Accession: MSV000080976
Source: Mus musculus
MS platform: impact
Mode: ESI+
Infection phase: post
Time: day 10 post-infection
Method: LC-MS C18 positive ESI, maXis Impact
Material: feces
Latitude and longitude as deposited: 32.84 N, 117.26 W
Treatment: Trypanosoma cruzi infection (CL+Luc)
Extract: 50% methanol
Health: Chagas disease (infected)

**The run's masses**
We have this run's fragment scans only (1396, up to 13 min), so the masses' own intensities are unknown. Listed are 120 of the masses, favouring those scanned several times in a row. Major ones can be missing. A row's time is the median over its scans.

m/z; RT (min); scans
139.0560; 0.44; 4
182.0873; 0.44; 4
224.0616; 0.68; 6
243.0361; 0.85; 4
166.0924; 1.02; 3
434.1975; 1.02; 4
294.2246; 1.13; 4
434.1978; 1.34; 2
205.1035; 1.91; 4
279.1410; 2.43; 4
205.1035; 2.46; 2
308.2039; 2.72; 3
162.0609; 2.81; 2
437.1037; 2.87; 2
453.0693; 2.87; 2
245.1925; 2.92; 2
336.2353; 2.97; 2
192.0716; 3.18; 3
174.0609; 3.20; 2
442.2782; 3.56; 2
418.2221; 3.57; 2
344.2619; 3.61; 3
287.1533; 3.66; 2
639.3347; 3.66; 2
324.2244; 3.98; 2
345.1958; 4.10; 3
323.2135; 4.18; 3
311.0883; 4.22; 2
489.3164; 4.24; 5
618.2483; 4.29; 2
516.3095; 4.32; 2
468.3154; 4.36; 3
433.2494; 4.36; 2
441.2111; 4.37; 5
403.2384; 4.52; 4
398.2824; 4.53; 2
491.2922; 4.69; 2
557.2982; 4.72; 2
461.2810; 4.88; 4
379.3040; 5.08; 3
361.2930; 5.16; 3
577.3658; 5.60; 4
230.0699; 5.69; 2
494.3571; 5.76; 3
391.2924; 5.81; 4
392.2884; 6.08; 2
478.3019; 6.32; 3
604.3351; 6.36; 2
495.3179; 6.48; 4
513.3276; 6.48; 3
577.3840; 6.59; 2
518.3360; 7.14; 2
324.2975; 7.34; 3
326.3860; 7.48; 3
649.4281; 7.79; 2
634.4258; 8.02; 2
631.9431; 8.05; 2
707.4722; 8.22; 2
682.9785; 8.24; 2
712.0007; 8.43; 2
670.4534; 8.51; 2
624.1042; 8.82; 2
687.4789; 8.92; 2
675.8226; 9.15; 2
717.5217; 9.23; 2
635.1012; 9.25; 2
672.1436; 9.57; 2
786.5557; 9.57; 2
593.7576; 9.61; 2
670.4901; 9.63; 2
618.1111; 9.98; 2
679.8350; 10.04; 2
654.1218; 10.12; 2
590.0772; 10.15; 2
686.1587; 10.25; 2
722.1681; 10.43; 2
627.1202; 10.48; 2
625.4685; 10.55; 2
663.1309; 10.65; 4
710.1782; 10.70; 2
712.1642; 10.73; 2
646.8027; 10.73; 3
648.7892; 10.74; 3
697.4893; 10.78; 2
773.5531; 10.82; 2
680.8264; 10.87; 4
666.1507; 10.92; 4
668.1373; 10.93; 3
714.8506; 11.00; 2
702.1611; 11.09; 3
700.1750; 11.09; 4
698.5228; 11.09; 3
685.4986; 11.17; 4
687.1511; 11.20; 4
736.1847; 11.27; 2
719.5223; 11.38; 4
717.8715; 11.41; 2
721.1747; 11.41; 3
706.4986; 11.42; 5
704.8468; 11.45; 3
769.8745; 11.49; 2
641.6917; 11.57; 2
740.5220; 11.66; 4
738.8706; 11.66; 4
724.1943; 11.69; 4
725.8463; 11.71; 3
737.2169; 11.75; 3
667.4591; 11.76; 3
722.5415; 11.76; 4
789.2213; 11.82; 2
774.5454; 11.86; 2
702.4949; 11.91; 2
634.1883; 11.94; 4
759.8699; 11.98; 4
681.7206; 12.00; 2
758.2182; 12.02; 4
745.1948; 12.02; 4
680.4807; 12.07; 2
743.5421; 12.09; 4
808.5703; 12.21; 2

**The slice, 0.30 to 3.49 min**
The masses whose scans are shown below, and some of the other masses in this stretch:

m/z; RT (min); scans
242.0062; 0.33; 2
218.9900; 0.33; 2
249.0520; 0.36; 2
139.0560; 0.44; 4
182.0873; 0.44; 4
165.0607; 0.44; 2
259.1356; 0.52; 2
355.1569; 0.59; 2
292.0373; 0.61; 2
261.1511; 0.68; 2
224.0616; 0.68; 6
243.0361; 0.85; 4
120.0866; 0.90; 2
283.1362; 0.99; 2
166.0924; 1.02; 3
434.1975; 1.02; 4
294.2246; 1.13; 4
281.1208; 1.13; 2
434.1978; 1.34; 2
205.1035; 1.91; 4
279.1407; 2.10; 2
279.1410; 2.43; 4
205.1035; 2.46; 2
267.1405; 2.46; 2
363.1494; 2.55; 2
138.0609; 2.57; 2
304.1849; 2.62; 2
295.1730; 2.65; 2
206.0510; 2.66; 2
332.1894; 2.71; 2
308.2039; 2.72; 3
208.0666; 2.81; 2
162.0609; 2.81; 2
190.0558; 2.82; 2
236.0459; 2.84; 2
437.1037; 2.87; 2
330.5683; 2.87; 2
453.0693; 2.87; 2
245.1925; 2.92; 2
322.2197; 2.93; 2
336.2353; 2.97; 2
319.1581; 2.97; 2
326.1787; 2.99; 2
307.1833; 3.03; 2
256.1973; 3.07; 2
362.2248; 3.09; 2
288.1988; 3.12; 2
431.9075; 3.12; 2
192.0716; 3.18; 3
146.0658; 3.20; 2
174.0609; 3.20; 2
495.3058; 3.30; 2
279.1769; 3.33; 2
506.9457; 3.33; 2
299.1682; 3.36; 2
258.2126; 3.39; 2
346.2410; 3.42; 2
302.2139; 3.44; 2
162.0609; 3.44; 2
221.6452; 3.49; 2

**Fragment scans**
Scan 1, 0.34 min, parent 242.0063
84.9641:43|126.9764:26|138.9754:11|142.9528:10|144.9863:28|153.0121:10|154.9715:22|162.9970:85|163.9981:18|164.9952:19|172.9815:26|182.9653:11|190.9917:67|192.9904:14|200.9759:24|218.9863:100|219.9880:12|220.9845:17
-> Likely inorganic or metal-containing ion.

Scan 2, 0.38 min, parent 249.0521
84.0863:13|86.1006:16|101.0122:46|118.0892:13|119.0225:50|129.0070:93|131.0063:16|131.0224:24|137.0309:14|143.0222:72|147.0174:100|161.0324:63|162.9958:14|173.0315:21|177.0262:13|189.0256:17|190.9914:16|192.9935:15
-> Probably not a sample metabolite as such: calcium adduct ion, CaC11H14N2Cl+.

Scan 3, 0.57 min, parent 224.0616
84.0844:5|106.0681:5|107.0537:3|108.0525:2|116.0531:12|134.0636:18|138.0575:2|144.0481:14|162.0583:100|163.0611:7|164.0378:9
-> Tentative formulas, best first: C7H14NO5S+ 0.16. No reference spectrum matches.

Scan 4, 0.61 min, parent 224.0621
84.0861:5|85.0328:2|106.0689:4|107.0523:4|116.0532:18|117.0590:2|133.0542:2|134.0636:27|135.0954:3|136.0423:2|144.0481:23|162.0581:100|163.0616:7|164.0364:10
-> Best ion formula, uncertain: C7H14NO5S+. This ion alone may not settle the call.
Peaks: 106.0689: C4H12NS+; 116.0532: C5H10NS+; 134.0636: C5H12NOS+ (loss of C2H2O4); 144.0481: C6H10NOS+ (loss of CH4O4); 162.0581: C6H12NO2S+ (loss of CH2O3)

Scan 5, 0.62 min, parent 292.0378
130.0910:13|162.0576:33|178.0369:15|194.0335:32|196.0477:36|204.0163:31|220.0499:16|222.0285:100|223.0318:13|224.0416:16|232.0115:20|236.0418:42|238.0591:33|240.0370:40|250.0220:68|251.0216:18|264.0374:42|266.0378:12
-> Likely metal adduct ion.

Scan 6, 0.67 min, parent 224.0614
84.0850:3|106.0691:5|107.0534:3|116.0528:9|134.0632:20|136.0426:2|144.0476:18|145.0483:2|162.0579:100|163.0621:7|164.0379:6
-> Best ion formula, uncertain: C7H14NO5S+. This ion alone may not settle the call.
Peaks: 106.0691: C4H12NS+; 116.0528: C5H10NS+; 134.0632: C5H12NOS+ (loss of C2H2O4); 144.0476: C6H10NOS+ (loss of CH4O4); 162.0579: C6H12NO2S+ (loss of CH2O3); 164.0379: C5H10NO3S+ (loss of C2H4O2)

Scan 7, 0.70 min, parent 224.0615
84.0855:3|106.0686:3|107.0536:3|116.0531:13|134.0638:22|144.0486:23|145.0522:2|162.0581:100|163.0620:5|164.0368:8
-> Tentative formulas, best first: C7H14NO5S+ 0.19. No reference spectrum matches.

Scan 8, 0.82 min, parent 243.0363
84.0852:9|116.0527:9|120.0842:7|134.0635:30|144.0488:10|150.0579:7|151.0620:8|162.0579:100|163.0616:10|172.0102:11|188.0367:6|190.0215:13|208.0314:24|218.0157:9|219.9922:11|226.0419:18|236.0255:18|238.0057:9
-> Tentative formulas, best first: C10H12ClN2OS+ 0.11. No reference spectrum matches.

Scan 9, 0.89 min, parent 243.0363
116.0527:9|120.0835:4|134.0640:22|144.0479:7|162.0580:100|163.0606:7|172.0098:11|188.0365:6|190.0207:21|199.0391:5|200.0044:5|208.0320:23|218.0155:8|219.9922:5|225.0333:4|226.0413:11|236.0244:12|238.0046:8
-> Tentative formulas, best first: C10H12ClN2OS+ 0.11. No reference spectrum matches.

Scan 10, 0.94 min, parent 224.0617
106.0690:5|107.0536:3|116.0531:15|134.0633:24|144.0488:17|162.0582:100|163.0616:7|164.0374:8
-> Tentative formulas, best first: C7H14NO5S+ 0.22. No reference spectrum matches.

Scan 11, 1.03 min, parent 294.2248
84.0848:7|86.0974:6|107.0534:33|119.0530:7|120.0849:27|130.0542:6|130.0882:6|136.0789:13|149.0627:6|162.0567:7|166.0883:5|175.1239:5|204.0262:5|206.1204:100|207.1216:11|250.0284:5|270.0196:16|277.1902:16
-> Formula: undetermined. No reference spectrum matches.

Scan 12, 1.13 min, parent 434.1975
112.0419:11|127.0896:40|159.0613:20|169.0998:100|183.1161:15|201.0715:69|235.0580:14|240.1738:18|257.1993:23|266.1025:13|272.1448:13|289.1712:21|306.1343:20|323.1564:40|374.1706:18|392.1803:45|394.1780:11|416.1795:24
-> Losses from the precursor: C6H10O5 to 272.1448. Formula: undetermined. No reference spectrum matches.

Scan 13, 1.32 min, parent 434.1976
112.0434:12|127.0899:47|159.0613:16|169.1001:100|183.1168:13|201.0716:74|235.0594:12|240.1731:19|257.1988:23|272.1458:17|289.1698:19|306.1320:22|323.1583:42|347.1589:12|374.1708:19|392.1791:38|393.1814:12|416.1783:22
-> Losses from the precursor: C6H10O5 to 272.1458. Formula: undetermined. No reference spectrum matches.

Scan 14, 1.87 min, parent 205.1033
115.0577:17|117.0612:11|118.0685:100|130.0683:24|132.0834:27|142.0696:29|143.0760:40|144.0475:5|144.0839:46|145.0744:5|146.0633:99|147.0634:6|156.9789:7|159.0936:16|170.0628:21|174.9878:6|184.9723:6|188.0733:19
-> Tentative formulas, best first: C8H17N2O2S+ 0.43. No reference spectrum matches.

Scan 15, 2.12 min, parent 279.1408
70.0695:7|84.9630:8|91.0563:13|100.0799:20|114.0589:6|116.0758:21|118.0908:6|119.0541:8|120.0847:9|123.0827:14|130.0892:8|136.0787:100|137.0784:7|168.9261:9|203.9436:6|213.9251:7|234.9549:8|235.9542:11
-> Best ion formula, uncertain: C19H19O2+. The call may need more than this one scan. Much of the strong signal is not assigned to this ion.

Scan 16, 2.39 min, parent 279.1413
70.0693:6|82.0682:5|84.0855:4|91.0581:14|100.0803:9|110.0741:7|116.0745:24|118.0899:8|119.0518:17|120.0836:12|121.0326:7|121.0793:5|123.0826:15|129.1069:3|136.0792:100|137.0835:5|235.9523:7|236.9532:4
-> Best ion formula, uncertain: C19H19O2+. The call may need more than this one scan. Much of the strong signal is not assigned to this ion.

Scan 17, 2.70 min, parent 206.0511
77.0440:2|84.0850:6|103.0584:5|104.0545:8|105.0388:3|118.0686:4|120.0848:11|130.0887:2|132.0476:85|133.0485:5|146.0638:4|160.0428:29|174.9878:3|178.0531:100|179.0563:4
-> Best ion formula, uncertain: C7H12NO4S+. This scan alone may not settle the call.
Peaks: 103.0584: C5H11S+; 104.0545: C4H10NS+; 118.0686: C5H12NS+ (loss of C2O4); 132.0476: C5H10NOS+ (loss of C2H2O3); 160.0428: C6H10NO2S+ (loss of CH2O2); 178.0531: C6H12NO3S+ (loss of CO)

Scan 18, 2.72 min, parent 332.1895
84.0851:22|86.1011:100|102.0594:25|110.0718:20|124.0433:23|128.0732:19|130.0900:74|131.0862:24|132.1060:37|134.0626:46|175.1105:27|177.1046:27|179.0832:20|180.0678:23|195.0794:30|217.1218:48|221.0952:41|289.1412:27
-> Best ion formula, uncertain: C19H26NO4+. This scan alone may not settle the call. Much of the strong signal is not assigned to this ion.

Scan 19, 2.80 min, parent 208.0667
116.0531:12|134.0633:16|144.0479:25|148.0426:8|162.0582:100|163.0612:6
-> Best ion formula, uncertain: C7H14NO4S+. This ion alone may not settle the call.
Peaks: 116.0531: C5H10NS+ (loss of C2H4O4); 134.0633: C5H12NOS+ (loss of C2H2O3); 144.0479: C6H10NOS+ (loss of CH2O2 + H2O); 148.0426: C5H10NO2S+ (loss of C2H4O2); 162.0582: C6H12NO2S+ (loss of CH2O2)

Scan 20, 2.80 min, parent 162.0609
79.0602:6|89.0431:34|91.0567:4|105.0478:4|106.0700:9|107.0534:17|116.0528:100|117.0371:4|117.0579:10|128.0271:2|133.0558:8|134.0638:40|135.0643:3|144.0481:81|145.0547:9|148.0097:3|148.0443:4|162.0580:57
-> Likely formula C6H11NO2S ([M+H]+, ion C6H12NO2S+).
Peaks: 89.0431: C4H9S+ (loss of C2H3NO2); 106.0700: C4H12NS+ (loss of C2O2); 107.0534: C4H11OS+ (loss of C2HNO); 116.0528: C5H10NS+ (loss of CH2O2); 134.0638: C5H12NOS+ (loss of CO); 144.0481: C6H10NOS+ (loss of H2O); 162.0580: precursor

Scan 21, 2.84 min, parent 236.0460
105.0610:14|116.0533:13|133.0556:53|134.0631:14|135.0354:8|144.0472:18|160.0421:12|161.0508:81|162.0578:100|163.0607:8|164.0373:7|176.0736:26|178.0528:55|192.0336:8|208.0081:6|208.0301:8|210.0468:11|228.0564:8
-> Formula: undetermined. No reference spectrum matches.

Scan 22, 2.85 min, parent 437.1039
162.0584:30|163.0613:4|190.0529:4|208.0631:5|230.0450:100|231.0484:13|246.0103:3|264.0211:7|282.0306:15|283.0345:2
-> Tentative formulas, best first: C19H21N2O8S+ 0.13. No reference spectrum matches.

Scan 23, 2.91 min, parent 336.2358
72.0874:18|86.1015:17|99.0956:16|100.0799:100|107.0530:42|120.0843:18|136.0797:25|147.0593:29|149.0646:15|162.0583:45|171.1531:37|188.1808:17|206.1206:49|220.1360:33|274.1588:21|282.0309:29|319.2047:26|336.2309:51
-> Formula: undetermined. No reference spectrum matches.

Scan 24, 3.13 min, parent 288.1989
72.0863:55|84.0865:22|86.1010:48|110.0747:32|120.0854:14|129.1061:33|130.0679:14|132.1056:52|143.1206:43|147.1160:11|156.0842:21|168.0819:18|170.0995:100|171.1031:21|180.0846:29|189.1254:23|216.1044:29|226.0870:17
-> Formula: undetermined. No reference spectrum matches.

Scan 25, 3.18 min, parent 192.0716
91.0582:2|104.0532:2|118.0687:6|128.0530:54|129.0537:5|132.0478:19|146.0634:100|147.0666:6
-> Best ion formula, uncertain: C7H14NO3S+. This scan alone may not settle the call.
Structure candidates for C7H13NO3S [M+H]+, most likely first: N-acetyl-dl-methionine, CSCCC(NC(C)=O)C(=O)O: 0.28; not listed: 0.72
Peaks: 118.0687: C5H12NS+ (loss of C2H2O3); 128.0530: C6H10NS+ (loss of CH2O2 + H2O); 132.0478: C5H10NOS+ (loss of C2H4O2); 146.0634: C6H12NOS+ (loss of CH2O2)

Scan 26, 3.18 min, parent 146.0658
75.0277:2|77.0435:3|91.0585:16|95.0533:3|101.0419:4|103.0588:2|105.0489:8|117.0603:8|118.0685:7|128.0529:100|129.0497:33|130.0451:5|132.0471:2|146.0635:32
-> Likely formula C6H11NOS ([M+H]+, ion C6H12NOS+).
Peaks: 91.0585: C4H11S+ (loss of C2HNO); 101.0419: C5H9S+ (loss of CH3NO); 118.0685: C5H12NS+ (loss of CO); 128.0529: C6H10NS+ (loss of H2O); 146.0635: precursor

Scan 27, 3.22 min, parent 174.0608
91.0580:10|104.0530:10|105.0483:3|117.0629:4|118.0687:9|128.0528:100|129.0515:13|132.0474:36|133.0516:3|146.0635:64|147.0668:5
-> Best ion formula, uncertain: C7H12NO2S+.
Structure candidates for C7H13NO3S [M+H-H2O]+, most likely first: N-acetyl-dl-methionine, CSCCC(NC(C)=O)C(=O)O: 0.21; not listed: 0.79
Peaks: 91.0580: C4H11S+ (loss of C3HNO2); 104.0530: C4H10NS+ (loss of C3H2O2); 118.0687: C5H12NS+ (loss of C2O2); 128.0528: C6H10NS+ (loss of CH2O2); 132.0474: C5H10NOS+ (loss of C2H2O); 146.0635: C6H12NOS+ (loss of CO)

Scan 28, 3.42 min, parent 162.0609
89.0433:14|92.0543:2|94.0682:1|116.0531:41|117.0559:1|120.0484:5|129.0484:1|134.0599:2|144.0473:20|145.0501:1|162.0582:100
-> Likely formula C6H11NO2S ([M+H]+, ion C6H12NO2S+).
Peaks: 89.0433: C4H9S+ (loss of C2H3NO2); 92.0543: C3H10NS+ (loss of C3H2O2); 116.0531: C5H10NS+ (loss of CH2O2); 120.0484: C4H10NOS+ (loss of C2H2O); 144.0473: C6H10NOS+ (loss of H2O); 162.0582: precursor

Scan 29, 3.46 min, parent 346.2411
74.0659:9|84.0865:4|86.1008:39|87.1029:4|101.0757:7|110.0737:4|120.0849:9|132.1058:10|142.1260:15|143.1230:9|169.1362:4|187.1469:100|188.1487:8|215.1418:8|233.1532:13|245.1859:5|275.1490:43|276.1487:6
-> Best ion formula, uncertain: C21H32NO3+. This scan alone may not settle the call.

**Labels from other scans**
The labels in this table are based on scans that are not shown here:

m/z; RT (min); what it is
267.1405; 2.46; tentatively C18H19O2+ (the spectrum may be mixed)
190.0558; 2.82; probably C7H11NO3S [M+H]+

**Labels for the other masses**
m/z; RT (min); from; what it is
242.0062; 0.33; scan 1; probably an inorganic or metal-containing ion
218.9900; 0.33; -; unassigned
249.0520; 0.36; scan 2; probably a calcium adduct ion
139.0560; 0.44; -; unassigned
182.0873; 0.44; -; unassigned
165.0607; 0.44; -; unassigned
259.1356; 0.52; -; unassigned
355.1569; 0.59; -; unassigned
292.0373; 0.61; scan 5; probably a metal adduct ion
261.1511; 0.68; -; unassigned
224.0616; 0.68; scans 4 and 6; tentatively C7H14NO5S+
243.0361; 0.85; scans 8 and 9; unassigned
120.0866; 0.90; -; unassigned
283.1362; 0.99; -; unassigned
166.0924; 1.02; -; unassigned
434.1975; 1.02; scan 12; unassigned
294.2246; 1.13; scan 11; unassigned
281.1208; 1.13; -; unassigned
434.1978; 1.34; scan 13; unassigned
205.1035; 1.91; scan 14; unassigned
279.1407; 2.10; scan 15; tentatively C19H19O2+ (the spectrum may be mixed)
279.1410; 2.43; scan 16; tentatively C19H19O2+ (the spectrum may be mixed)
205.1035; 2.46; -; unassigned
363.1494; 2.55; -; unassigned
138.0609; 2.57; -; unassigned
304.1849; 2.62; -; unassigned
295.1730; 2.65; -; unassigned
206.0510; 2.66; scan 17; tentatively C7H12NO4S+
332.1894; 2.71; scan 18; tentatively C19H26NO4+ (the spectrum may be mixed)
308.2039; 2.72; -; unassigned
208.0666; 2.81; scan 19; tentatively C7H14NO4S+
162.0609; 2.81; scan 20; probably C6H11NO2S [M+H]+
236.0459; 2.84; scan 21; unassigned
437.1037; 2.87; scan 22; unassigned
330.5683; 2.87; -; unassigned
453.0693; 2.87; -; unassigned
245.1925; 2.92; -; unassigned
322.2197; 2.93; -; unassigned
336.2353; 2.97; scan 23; unassigned
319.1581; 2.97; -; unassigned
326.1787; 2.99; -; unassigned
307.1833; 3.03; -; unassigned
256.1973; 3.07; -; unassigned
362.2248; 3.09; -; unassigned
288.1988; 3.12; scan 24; unassigned
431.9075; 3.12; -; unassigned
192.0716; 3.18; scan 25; tentatively C7H14NO3S+
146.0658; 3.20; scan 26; probably C6H11NOS [M+H]+
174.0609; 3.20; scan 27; tentatively C7H12NO2S+
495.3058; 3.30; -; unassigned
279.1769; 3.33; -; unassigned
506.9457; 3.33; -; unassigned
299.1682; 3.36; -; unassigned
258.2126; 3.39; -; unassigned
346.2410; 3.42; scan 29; tentatively C21H32NO3+
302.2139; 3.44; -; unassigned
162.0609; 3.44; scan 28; probably C6H11NO2S [M+H]+
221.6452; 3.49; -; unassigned